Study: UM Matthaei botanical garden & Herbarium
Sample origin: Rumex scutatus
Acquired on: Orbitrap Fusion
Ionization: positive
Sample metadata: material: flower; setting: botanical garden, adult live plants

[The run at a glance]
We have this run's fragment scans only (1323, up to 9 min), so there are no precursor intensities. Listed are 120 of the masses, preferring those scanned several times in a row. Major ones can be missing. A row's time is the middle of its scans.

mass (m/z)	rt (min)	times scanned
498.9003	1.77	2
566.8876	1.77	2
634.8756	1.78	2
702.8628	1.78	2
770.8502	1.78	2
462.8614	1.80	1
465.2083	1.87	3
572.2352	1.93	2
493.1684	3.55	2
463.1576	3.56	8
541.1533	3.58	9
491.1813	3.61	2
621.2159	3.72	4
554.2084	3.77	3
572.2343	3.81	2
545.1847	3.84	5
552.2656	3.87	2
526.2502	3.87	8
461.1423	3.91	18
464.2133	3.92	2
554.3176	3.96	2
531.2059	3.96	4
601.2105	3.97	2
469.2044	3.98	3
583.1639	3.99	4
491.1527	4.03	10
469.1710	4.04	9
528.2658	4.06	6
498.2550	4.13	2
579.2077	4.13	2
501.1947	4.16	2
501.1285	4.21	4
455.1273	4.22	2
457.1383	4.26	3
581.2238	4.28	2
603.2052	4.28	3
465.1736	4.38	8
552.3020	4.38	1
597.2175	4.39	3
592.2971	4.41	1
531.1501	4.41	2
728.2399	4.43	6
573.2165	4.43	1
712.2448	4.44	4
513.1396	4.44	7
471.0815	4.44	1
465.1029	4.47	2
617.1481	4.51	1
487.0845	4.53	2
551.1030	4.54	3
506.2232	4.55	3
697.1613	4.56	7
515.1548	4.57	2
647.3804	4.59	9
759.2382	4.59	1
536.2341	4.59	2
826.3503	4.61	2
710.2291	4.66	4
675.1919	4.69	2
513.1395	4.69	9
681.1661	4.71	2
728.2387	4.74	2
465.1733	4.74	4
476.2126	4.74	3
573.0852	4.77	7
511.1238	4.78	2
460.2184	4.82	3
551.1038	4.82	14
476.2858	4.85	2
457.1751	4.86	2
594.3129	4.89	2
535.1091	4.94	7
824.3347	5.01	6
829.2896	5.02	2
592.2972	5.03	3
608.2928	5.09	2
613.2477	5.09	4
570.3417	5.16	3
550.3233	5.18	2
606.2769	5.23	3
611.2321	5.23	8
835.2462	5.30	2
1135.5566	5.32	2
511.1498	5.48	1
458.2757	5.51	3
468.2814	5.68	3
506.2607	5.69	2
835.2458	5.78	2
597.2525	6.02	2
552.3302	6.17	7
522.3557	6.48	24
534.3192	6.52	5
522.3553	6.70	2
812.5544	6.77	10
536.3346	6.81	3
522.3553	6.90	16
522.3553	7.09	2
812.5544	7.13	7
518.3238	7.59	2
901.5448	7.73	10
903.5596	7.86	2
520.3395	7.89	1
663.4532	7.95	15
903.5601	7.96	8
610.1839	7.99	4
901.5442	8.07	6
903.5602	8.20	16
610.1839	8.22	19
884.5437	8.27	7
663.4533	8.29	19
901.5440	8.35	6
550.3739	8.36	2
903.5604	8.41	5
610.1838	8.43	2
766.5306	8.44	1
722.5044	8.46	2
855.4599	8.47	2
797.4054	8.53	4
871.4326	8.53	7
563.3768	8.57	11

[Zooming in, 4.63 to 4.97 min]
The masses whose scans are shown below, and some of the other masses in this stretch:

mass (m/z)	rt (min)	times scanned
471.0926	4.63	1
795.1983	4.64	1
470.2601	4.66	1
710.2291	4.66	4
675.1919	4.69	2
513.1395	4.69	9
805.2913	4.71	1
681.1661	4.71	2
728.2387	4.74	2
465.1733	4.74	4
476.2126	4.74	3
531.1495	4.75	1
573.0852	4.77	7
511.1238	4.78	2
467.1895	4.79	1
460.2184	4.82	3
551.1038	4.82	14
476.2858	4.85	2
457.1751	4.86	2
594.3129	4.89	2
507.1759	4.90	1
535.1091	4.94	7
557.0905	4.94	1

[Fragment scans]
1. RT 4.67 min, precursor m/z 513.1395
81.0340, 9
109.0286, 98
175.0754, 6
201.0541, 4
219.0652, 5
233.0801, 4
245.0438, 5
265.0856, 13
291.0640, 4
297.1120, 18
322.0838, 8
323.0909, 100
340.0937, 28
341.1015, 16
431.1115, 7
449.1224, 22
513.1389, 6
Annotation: Tentative composition C26H25O11+. Possibly formed in the source. Estimated probability 0.51.
Annotated peaks:
81.0340 = C5H5O+
109.0286 = C6H5O2+
175.0754 = C11H11O2+
219.0652 = C12H11O4+
245.0438 = C13H9O5+
265.0856 = C17H13O3+
297.1120 = C18H17O4+
323.0909 = C19H15O5+ loss of C7H10O6
340.0937 = C19H16O6+•
341.1015 = C19H17O6+ loss of C7H8O5
431.1115 = C25H19O7+
449.1224 = C25H21O8+ loss of CH2O2 + H2O
513.1389 = C26H25O11+ (precursor)

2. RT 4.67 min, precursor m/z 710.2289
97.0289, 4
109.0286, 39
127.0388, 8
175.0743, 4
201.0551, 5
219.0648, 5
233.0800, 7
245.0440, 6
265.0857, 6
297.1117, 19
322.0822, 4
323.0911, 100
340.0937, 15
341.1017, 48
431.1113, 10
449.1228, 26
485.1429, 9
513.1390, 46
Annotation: C32H40NO17+; most likely C32H36O17 as [M+NH4]+. No structure assigned. Estimated probability 0.97. Likely class: Lignan glycosides.
Annotated peaks:
97.0289 = C5H5O2+
109.0286 = C6H5O2+
127.0388 = C6H7O3+
201.0551 = C12H9O3+
219.0648 = C12H11O4+
233.0800 = C13H13O4+
245.0440 = C13H9O5+
265.0857 = C17H13O3+
297.1117 = C18H17O4+
323.0911 = C19H15O5+
340.0937 = C19H16O6+•
341.1017 = C19H17O6+
485.1429 = C25H25O10+
513.1390 = C26H25O11+ loss of C6H15NO6

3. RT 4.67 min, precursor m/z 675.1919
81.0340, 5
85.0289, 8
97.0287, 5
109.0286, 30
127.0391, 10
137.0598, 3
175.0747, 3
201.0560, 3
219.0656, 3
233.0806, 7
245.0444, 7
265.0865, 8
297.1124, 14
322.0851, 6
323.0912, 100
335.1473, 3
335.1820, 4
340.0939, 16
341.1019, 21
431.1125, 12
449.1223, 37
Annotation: Appears at about the same time as scan 2, and the two masses fit one molecule, C32H36O17, as [M+NH4]+ there and [M+H-H2O]+ here. So this ion is probably C32H35O16+.
Annotated peaks:
81.0340 = C5H5O+
85.0289 = C4H5O2+
97.0287 = C5H5O2+
109.0286 = C6H5O2+
127.0391 = C6H7O3+
233.0806 = C13H13O4+
245.0444 = C13H9O5+
265.0865 = C17H13O3+
297.1124 = C18H17O4+
323.0912 = C19H15O5+
340.0939 = C19H16O6+•
341.1019 = C19H17O6+
431.1125 = C25H19O7+
449.1223 = C25H21O8+

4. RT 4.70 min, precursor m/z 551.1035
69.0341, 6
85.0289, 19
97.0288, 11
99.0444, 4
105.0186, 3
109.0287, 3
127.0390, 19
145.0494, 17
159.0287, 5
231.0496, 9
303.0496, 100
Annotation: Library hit: Quercetin 3-O-malonylglucoside; C24H22O15; [M+H]+; O=C(O)CC(=O)OCC1OC(Oc2c(-c3ccc(O)c(O)c3)oc3cc(O)cc(O)c3c2=O)C(O)C(O)C1O. Stereochemistry is not determined. Compound class: Phenylpropanoids and polyketides / Flavonoids.
Annotated peaks:
69.0341 = C4H5O+
85.0289 = C4H5O2+
97.0288 = C5H5O2+
99.0444 = C5H7O2+
105.0186 = C3H5O4+
109.0287 = C6H5O2+
127.0390 = C6H7O3+
145.0494 = C6H9O4+
159.0287 = C6H7O5+
231.0496 = C9H11O7+
303.0496 = C15H11O7+

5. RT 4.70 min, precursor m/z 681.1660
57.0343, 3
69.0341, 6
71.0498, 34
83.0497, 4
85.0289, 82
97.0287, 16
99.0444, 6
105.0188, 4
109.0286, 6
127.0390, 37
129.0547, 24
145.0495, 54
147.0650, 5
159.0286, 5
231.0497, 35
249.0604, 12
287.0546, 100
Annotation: [M+H]+ of C30H32O18; a weak lead is Kaempferol 3-(6G-malonylneohesperidoside), CC1OC(OC2C(Oc3c(-c4ccc(O)cc4)oc4cc(O)cc(O)c4c3=O)OC(COC(=O)CC(=O)O)C(O)C2O)C(O)C(O)C1O or something close to it. Estimated probability 0.53. Likely class: Flavonoids.
Annotated peaks:
69.0341 = C4H5O+
71.0498 = C4H7O+
85.0289 = C4H5O2+
97.0287 = C5H5O2+
99.0444 = C5H7O2+
109.0286 = C6H5O2+
127.0390 = C6H7O3+
129.0547 = C6H9O3+
145.0495 = C6H9O4+
147.0650 = C6H11O4+
159.0286 = C6H7O5+
231.0497 = C9H11O7+
249.0604 = C9H13O8+
287.0546 = C15H11O6+
Structure candidates for C30H32O18 [M+H]+, most likely first:
Kaempferol 3-(6G-malonylneohesperidoside), CC1OC(OC2C(Oc3c(-c4ccc(O)cc4)oc4cc(O)cc(O)c4c3=O)OC(COC(=O)CC(=O)O)C(O)C2O)C(O)C(O)C1O (0.18)
other (0.82)

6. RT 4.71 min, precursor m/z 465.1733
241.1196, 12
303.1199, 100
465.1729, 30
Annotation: C21H30NaO10+; most likely C21H30O10 as [M+Na]+. No structure assigned. Estimated probability 0.97.
Annotated peaks:
241.1196 = C14H18NaO2+
303.1199 = C15H20NaO5+ loss of C6H10O5
465.1729 = C21H30NaO10+ (precursor)

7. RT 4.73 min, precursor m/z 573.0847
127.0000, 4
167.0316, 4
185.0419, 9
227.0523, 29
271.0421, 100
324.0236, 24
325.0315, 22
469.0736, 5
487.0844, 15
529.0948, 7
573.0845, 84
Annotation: Appears at about the same time as scan 4, and the two masses fit one molecule, C24H22O15, as [M+H]+ there and [M+Na]+ here. [M+Na]+ of C24H22O15; a weak lead is Quercetin 3-O-malonylglucoside, O=C(O)CC(=O)OCC1OC(Oc2c(-c3ccc(O)c(O)c3)oc3cc(O)cc(O)c3c2=O)C(O)C(O)C1O or something close to it. Estimated probability 0.54. Likely class: Flavonoids.
Annotated peaks:
185.0419 = C6H10NaO5+
227.0523 = C8H12NaO6+
271.0421 = C9H12NaO8+
324.0236 = C15H9NaO7+•
325.0315 = C15H10NaO7+
469.0736 = C21H18NaO11+ loss of C3H4O4
487.0844 = C21H20NaO12+ loss of C3H2O3
529.0948 = C23H22NaO13+ loss of CO2
573.0845 = C24H22NaO15+ (precursor)

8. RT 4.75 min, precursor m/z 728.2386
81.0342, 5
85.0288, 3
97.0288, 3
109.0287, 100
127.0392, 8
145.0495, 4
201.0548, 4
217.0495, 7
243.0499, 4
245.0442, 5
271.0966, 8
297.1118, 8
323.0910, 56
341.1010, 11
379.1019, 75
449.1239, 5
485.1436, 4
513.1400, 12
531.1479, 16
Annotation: C32H42NO18+; most likely C32H38O18 as [M+NH4]+. No structure assigned. Estimated probability 0.98. Likely class: Lignan glycosides.
Annotated peaks:
81.0342 = C5H5O+
109.0287 = C6H5O2+
127.0392 = C6H7O3+
201.0548 = C12H9O3+
217.0495 = C12H9O4+
245.0442 = C13H9O5+
271.0966 = C16H15O4+
297.1118 = C18H17O4+
323.0910 = C19H15O5+
341.1010 = C19H17O6+
379.1019 = C18H19O9+
485.1436 = C25H25O10+
531.1479 = C26H27O12+ loss of C6H15NO6

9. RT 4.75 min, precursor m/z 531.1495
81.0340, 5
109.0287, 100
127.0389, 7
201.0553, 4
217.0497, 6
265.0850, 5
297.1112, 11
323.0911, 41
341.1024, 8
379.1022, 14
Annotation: C26H27O12+; most likely C26H26O12 as [M+H]+. No structure assigned. Estimated probability 0.89.
Annotated peaks:
81.0340 = C5H5O+
109.0287 = C6H5O2+
127.0389 = C6H7O3+
201.0553 = C12H9O3+
217.0497 = C12H9O4+
265.0850 = C17H13O3+
297.1112 = C18H17O4+
323.0911 = C19H15O5+
341.1024 = C19H17O6+ loss of C7H10O6
379.1022 = C18H19O9+ loss of C8H8O3

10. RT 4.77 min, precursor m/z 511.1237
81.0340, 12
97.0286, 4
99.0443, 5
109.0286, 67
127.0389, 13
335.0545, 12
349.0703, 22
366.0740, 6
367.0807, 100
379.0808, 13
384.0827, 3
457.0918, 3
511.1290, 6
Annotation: Tentative composition C26H23O11+. Estimated probability 0.83.
Annotated peaks:
81.0340 = C5H5O+
99.0443 = C5H7O2+
109.0286 = C6H5O2+
127.0389 = C6H7O3+
335.0545 = C19H11O6+ loss of C7H12O5
349.0703 = C20H13O6+ loss of C6H10O5
367.0807 = C20H15O7+ loss of C6H8O4
379.0808 = C21H15O7+ loss of C5H8O4
511.1290 = C26H23O11+ (precursor)

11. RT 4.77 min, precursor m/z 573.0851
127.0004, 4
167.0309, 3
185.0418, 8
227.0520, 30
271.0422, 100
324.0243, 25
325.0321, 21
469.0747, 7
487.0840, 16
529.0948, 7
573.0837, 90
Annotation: Elutes with scan 4, and the two masses fit one molecule, C24H22O15, as [M+H]+ there and [M+Na]+ here. [M+Na]+ of C24H22O15; a weak lead is Quercetin 3-O-malonylglucoside, O=C(O)CC(=O)OCC1OC(Oc2c(-c3ccc(O)c(O)c3)oc3cc(O)cc(O)c3c2=O)C(O)C(O)C1O or something close to it. Estimated probability 0.54. Likely class: Flavonoids.
Annotated peaks:
127.0004 = C3H4NaO4+
185.0418 = C6H10NaO5+
227.0520 = C8H12NaO6+
271.0422 = C9H12NaO8+
324.0243 = C15H9NaO7+•
325.0321 = C15H10NaO7+
487.0840 = C21H20NaO12+ loss of C3H2O3
529.0948 = C23H22NaO13+ loss of CO2
573.0837 = C24H22NaO15+ (precursor)

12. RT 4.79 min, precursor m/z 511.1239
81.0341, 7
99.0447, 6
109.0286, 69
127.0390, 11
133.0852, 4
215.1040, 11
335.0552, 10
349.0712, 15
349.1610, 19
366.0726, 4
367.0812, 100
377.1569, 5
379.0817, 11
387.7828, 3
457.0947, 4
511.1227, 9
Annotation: Tentative composition C26H23O11+. Estimated probability 0.83.
Annotated peaks:
81.0341 = C5H5O+
99.0447 = C5H7O2+
109.0286 = C6H5O2+
127.0390 = C6H7O3+
335.0552 = C19H11O6+ loss of C7H12O5
349.0712 = C20H13O6+ loss of C6H10O5
367.0812 = C20H15O7+ loss of C6H8O4
379.0817 = C21H15O7+ loss of C5H8O4
511.1227 = C26H23O11+ (precursor)

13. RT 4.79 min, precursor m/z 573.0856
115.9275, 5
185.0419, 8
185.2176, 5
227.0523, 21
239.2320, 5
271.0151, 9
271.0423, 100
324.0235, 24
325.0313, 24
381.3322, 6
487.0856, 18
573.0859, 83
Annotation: Elutes with scan 4, and together they fit one molecule, C24H22O15, as [M+H]+ there and [M+Na]+ here. [M+Na]+ of C24H22O15; a weak lead is Quercetin 3-O-malonylglucoside, O=C(O)CC(=O)OCC1OC(Oc2c(-c3ccc(O)c(O)c3)oc3cc(O)cc(O)c3c2=O)C(O)C(O)C1O or something close to it. Estimated probability 0.53. Likely class: Flavonoids.
Annotated peaks:
185.0419 = C6H10NaO5+
227.0523 = C8H12NaO6+
271.0423 = C9H12NaO8+
324.0235 = C15H9NaO7+•
325.0313 = C15H10NaO7+
487.0856 = C21H20NaO12+ loss of C3H2O3
573.0859 = C24H22NaO15+ (precursor)

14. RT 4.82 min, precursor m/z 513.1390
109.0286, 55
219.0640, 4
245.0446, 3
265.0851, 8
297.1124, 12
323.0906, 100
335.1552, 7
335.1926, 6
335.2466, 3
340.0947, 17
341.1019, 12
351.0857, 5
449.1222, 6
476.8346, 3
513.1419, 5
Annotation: Appears at about the same time as scan 9, and the two masses fit one molecule, C26H26O12, as [M+H]+ there and [M+H-H2O]+ here. That would make the ion C26H25O11+.
Annotated peaks:
109.0286 = C6H5O2+
265.0851 = C17H13O3+
297.1124 = C18H17O4+
323.0906 = C19H15O5+ loss of C7H10O6
340.0947 = C19H16O6+•
341.1019 = C19H17O6+ loss of C7H8O5
351.0857 = C20H15O6+ loss of C6H10O5
449.1222 = C25H21O8+ loss of CH2O2 + H2O
513.1419 = C26H25O11+ (precursor)

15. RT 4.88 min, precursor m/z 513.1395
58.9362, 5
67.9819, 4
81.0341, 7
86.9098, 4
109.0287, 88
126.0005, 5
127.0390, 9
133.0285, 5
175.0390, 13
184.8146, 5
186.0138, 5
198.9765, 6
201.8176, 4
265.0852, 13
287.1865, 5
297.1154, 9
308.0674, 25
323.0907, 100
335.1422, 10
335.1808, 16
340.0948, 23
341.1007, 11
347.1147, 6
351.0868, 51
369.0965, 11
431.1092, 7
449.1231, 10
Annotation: Appears at about the same time as scan 9, and the two masses fit one molecule, C26H26O12, as [M+H]+ there and [M+H-H2O]+ here. The ion is then C26H25O11+.
Annotated peaks:
81.0341 = C5H5O+
109.0287 = C6H5O2+
127.0390 = C6H7O3+
133.0285 = C8H5O2+
175.0390 = C10H7O3+
265.0852 = C17H13O3+
308.0674 = C18H12O5+•
323.0907 = C19H15O5+ loss of C7H10O6
340.0948 = C19H16O6+•
347.1147 = C18H19O7+ loss of C8H6O4
351.0868 = C20H15O6+ loss of C6H10O5
369.0965 = C20H17O7+ loss of C6H8O4
449.1231 = C25H21O8+ loss of CH2O2 + H2O

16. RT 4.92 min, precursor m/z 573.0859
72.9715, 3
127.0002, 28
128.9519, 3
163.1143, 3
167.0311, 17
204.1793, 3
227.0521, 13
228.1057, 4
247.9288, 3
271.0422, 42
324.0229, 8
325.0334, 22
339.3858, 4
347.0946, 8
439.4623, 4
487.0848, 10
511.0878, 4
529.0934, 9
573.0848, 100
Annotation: This mass peaks at the same time as that of scan 4, and the two masses fit one molecule, C24H22O15, as [M+H]+ there and [M+Na]+ here. [M+Na]+ of C24H22O15; a weak lead is Quercetin 3-O-malonylglucoside, O=C(O)CC(=O)OCC1OC(Oc2c(-c3ccc(O)c(O)c3)oc3cc(O)cc(O)c3c2=O)C(O)C(O)C1O or something close to it. Estimated probability 0.52. Likely class: Flavonoids.
Annotated peaks:
127.0002 = C3H4NaO4+
167.0311 = C6H8NaO4+
227.0521 = C8H12NaO6+
271.0422 = C9H12NaO8+
324.0229 = C15H9NaO7+•
487.0848 = C21H20NaO12+ loss of C3H2O3
511.0878 = C23H20NaO12+ loss of CH2O3
529.0934 = C23H22NaO13+ loss of CO2
573.0848 = C24H22NaO15+ (precursor)

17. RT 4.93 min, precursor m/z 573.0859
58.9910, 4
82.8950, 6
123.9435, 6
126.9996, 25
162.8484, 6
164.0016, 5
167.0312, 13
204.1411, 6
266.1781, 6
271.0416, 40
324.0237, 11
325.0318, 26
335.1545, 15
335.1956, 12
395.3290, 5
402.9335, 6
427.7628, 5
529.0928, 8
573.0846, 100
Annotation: This mass peaks at the same time as that of scan 4, and together they fit one molecule, C24H22O15, as [M+H]+ there and [M+Na]+ here. The ion is then C24H22NaO15+.
Annotated peaks:
126.9996 = C3H4NaO4+
167.0312 = C6H8NaO4+
271.0416 = C9H12NaO8+
324.0237 = C15H9NaO7+•
325.0318 = C15H10NaO7+
573.0846 = C24H22NaO15+ (precursor)
Structure candidates for C24H22O15 [M+Na]+, most likely first:
COC(=O)C(=O)OCC1OC(Oc2c(-c3ccc(O)c(O)c3)oc3cc(O)cc(O)c3c2=O)C(O)C(O)C1O (0.14)
Quercetin 3-O-malonylglucoside, O=C(O)CC(=O)OCC1OC(Oc2c(-c3ccc(O)c(O)c3)oc3cc(O)cc(O)c3c2=O)C(O)C(O)C1O (0.12)
O=C(O)CC(=O)OC1C(Oc2c(-c3ccc(O)c(O)c3)oc3cc(O)cc(O)c3c2=O)OC(CO)C(O)C1O (0.05)
O=C(O)CC(=O)OC1C(O)C(CO)OC(Oc2c(-c3ccc(O)c(O)c3)oc3cc(O)cc(O)c3c2=O)C1O (0.04)
other (0.65)

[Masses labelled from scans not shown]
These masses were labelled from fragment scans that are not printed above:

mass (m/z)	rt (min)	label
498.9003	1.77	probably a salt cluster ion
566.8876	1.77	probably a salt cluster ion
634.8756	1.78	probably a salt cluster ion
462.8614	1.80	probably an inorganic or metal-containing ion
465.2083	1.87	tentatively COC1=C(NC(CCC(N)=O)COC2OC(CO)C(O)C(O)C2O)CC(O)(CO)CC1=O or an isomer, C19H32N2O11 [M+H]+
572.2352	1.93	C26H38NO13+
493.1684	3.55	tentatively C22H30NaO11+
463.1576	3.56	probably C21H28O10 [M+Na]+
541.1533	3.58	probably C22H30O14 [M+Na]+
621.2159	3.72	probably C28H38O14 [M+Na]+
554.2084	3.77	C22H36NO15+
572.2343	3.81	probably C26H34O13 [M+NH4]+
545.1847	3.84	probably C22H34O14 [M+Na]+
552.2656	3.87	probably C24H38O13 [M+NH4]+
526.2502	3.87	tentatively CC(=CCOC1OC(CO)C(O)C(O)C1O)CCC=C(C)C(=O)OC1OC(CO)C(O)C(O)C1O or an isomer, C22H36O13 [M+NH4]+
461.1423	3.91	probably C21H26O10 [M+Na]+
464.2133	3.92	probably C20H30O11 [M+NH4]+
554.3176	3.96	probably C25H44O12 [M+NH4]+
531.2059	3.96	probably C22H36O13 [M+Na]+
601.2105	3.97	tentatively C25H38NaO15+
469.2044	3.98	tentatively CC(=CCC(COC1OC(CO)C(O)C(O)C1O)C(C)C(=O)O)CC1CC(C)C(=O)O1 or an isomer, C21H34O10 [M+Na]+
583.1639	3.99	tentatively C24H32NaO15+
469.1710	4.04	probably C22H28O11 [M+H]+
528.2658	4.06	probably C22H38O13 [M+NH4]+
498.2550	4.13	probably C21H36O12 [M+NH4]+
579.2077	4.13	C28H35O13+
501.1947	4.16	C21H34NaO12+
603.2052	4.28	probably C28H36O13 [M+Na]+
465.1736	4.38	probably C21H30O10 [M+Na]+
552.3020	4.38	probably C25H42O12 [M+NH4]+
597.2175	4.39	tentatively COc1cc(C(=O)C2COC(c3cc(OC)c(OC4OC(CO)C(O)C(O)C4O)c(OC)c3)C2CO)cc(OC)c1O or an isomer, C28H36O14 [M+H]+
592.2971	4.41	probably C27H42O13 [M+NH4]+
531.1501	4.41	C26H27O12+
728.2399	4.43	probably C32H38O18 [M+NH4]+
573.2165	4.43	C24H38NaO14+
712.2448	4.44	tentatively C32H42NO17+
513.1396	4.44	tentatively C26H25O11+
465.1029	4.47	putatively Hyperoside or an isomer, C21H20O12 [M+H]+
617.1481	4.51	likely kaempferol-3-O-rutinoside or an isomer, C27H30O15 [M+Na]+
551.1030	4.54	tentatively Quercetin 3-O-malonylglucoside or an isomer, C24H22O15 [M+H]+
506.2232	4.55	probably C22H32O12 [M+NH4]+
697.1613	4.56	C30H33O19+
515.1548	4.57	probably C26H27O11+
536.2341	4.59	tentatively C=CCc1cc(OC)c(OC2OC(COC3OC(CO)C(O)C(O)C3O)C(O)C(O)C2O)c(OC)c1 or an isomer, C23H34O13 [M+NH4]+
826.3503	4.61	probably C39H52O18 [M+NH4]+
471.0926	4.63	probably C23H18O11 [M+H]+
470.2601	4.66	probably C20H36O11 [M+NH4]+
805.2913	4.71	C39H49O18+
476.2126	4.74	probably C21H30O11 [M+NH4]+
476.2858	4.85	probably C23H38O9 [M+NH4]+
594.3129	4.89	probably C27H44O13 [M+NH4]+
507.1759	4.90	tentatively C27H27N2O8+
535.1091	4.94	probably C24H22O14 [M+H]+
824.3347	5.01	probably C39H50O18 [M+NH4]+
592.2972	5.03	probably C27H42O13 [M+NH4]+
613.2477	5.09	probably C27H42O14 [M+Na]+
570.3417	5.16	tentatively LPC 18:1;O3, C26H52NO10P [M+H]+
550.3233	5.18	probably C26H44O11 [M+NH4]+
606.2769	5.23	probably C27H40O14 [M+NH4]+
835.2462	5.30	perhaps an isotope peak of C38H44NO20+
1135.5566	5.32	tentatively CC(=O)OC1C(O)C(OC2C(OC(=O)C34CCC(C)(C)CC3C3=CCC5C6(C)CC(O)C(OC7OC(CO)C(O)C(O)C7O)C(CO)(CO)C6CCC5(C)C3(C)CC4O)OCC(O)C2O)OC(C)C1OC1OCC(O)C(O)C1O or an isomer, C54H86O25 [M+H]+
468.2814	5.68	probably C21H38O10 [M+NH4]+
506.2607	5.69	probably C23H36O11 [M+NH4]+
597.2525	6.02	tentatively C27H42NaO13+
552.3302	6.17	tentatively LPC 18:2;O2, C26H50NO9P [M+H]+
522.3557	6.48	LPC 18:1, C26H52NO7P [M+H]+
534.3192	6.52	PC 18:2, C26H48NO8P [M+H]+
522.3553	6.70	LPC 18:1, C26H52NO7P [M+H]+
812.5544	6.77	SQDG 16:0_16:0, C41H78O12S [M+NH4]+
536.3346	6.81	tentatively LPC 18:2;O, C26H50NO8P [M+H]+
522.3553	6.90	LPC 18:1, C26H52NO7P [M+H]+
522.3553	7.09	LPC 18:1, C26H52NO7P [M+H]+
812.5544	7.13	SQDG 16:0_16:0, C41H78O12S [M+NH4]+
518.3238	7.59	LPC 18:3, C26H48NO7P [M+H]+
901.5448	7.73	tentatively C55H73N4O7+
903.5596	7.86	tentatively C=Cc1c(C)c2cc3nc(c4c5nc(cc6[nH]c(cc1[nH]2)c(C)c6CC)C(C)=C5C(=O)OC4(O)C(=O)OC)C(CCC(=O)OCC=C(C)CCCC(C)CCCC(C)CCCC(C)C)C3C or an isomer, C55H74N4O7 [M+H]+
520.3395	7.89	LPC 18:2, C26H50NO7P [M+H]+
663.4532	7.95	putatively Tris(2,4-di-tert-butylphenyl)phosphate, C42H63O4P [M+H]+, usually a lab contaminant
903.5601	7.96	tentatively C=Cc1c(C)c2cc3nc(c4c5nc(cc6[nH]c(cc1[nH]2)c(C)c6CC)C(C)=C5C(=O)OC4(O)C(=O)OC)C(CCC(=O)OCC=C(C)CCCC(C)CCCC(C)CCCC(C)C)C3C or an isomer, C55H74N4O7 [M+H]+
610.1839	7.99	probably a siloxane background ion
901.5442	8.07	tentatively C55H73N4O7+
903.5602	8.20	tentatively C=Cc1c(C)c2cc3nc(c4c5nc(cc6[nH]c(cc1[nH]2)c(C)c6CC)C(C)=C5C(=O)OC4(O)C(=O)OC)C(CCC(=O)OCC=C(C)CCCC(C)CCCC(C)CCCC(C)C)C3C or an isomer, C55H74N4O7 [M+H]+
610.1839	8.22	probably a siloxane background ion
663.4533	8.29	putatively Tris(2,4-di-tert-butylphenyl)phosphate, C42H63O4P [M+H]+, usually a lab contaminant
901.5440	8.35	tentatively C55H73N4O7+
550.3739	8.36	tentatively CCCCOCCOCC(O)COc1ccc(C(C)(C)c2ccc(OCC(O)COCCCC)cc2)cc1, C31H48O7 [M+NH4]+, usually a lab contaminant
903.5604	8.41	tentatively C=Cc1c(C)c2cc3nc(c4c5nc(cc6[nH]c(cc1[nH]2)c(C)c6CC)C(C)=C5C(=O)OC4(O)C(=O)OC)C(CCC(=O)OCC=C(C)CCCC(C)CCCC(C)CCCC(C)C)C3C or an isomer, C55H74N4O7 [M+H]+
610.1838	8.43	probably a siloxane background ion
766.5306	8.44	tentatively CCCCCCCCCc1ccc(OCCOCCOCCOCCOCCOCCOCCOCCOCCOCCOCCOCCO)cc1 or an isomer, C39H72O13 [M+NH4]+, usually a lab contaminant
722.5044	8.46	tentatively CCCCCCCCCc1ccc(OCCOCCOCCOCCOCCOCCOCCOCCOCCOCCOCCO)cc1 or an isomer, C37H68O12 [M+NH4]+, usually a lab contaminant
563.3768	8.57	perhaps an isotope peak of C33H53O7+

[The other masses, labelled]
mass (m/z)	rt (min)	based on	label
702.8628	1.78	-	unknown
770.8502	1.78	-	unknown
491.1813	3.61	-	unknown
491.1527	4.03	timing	probably [M+Na]+ of the molecule that gives 469.1710 (C22H28O11)
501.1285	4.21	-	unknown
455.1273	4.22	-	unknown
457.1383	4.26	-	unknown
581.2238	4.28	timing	probably [M+H]+ of the molecule that gives 603.2052 (C28H36O13)
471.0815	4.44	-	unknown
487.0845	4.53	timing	probably [M+Na]+ of the molecule that gives 465.1029 (putatively Hyperoside or an isomer)
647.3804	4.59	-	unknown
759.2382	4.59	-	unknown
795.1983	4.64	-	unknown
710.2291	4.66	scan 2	probably C32H36O17 [M+NH4]+
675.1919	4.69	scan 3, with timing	probably [M+H-2H2O]+ of the molecule that gives 728.2387 (C32H38O18)
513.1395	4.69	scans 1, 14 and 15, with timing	probably [M+H-H2O]+ of the molecule that gives 531.1495 (C26H26O12)
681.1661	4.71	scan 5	tentatively Kaempferol 3-(6G-malonylneohesperidoside) or an isomer, C30H32O18 [M+H]+
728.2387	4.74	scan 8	probably C32H38O18 [M+NH4]+
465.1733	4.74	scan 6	probably C21H30O10 [M+Na]+
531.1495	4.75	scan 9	probably C26H26O12 [M+H]+
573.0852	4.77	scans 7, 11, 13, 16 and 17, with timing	probably [M+Na]+ of the molecule that gives 551.1038 (putatively Quercetin 3-O-malonylglucoside or an isomer)
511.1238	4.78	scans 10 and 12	tentatively C26H23O11+
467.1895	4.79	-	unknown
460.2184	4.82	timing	probably [M+NH4]+ of the molecule that gives 465.1733 (C21H30O10)
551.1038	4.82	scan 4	putatively Quercetin 3-O-malonylglucoside or an isomer, C24H22O15 [M+H]+
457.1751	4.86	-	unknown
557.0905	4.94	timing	probably [M+Na]+ of the molecule that gives 535.1091 (C24H22O14)
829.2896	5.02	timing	probably [M+Na]+ of the molecule that gives 824.3347 (C39H50O18)
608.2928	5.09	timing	probably [M+NH4]+ of the molecule that gives 613.2477 (C27H42O14)
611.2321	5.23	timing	probably [M+Na]+ of the molecule that gives 606.2769 (C27H40O14)
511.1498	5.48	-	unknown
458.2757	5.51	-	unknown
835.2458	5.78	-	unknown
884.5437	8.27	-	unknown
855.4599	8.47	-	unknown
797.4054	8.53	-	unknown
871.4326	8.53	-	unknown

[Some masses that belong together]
- At 4.04 min, 2 masses probably come from one molecule, C22H28O11: 469.1710 [M+H]+ and 491.1527 [M+Na]+.
- At 4.28 min, 2 masses probably come from one molecule, C28H36O13: 603.2052 [M+Na]+ and 581.2238 [M+H]+.
- At 4.47 min, 2 masses probably come from one molecule, putatively Hyperoside or an isomer (C21H20O12): 465.1029 [M+H]+ and 487.0845 [M+Na]+.
- At 4.74 min, 2 masses probably come from one molecule, C32H38O18: 728.2387 [M+NH4]+ and 675.1919 [M+H-2H2O]+.
- At 4.74 min, 2 masses probably come from one molecule, C21H30O10: 465.1733 [M+Na]+ and 460.2184 [M+NH4]+.
- At 4.75 min, 2 masses probably come from one molecule, C26H26O12: 531.1495 [M+H]+ and 513.1395 [M+H-H2O]+.
- At 4.82 min, 2 masses probably come from one molecule, putatively Quercetin 3-O-malonylglucoside or an isomer (C24H22O15): 551.1038 [M+H]+ and 573.0852 [M+Na]+.
- At 4.94 min, 2 masses probably come from one molecule, C24H22O14: 535.1091 [M+H]+ and 557.0905 [M+Na]+.
- At 5.01 min, 2 masses probably come from one molecule, C39H50O18: 824.3347 [M+NH4]+ and 829.2896 [M+Na]+.
- At 5.09 min, 2 masses probably come from one molecule, C27H42O14: 613.2477 [M+Na]+ and 608.2928 [M+NH4]+.
- At 5.23 min, 2 masses probably come from one molecule, C27H40O14: 606.2769 [M+NH4]+ and 611.2321 [M+Na]+.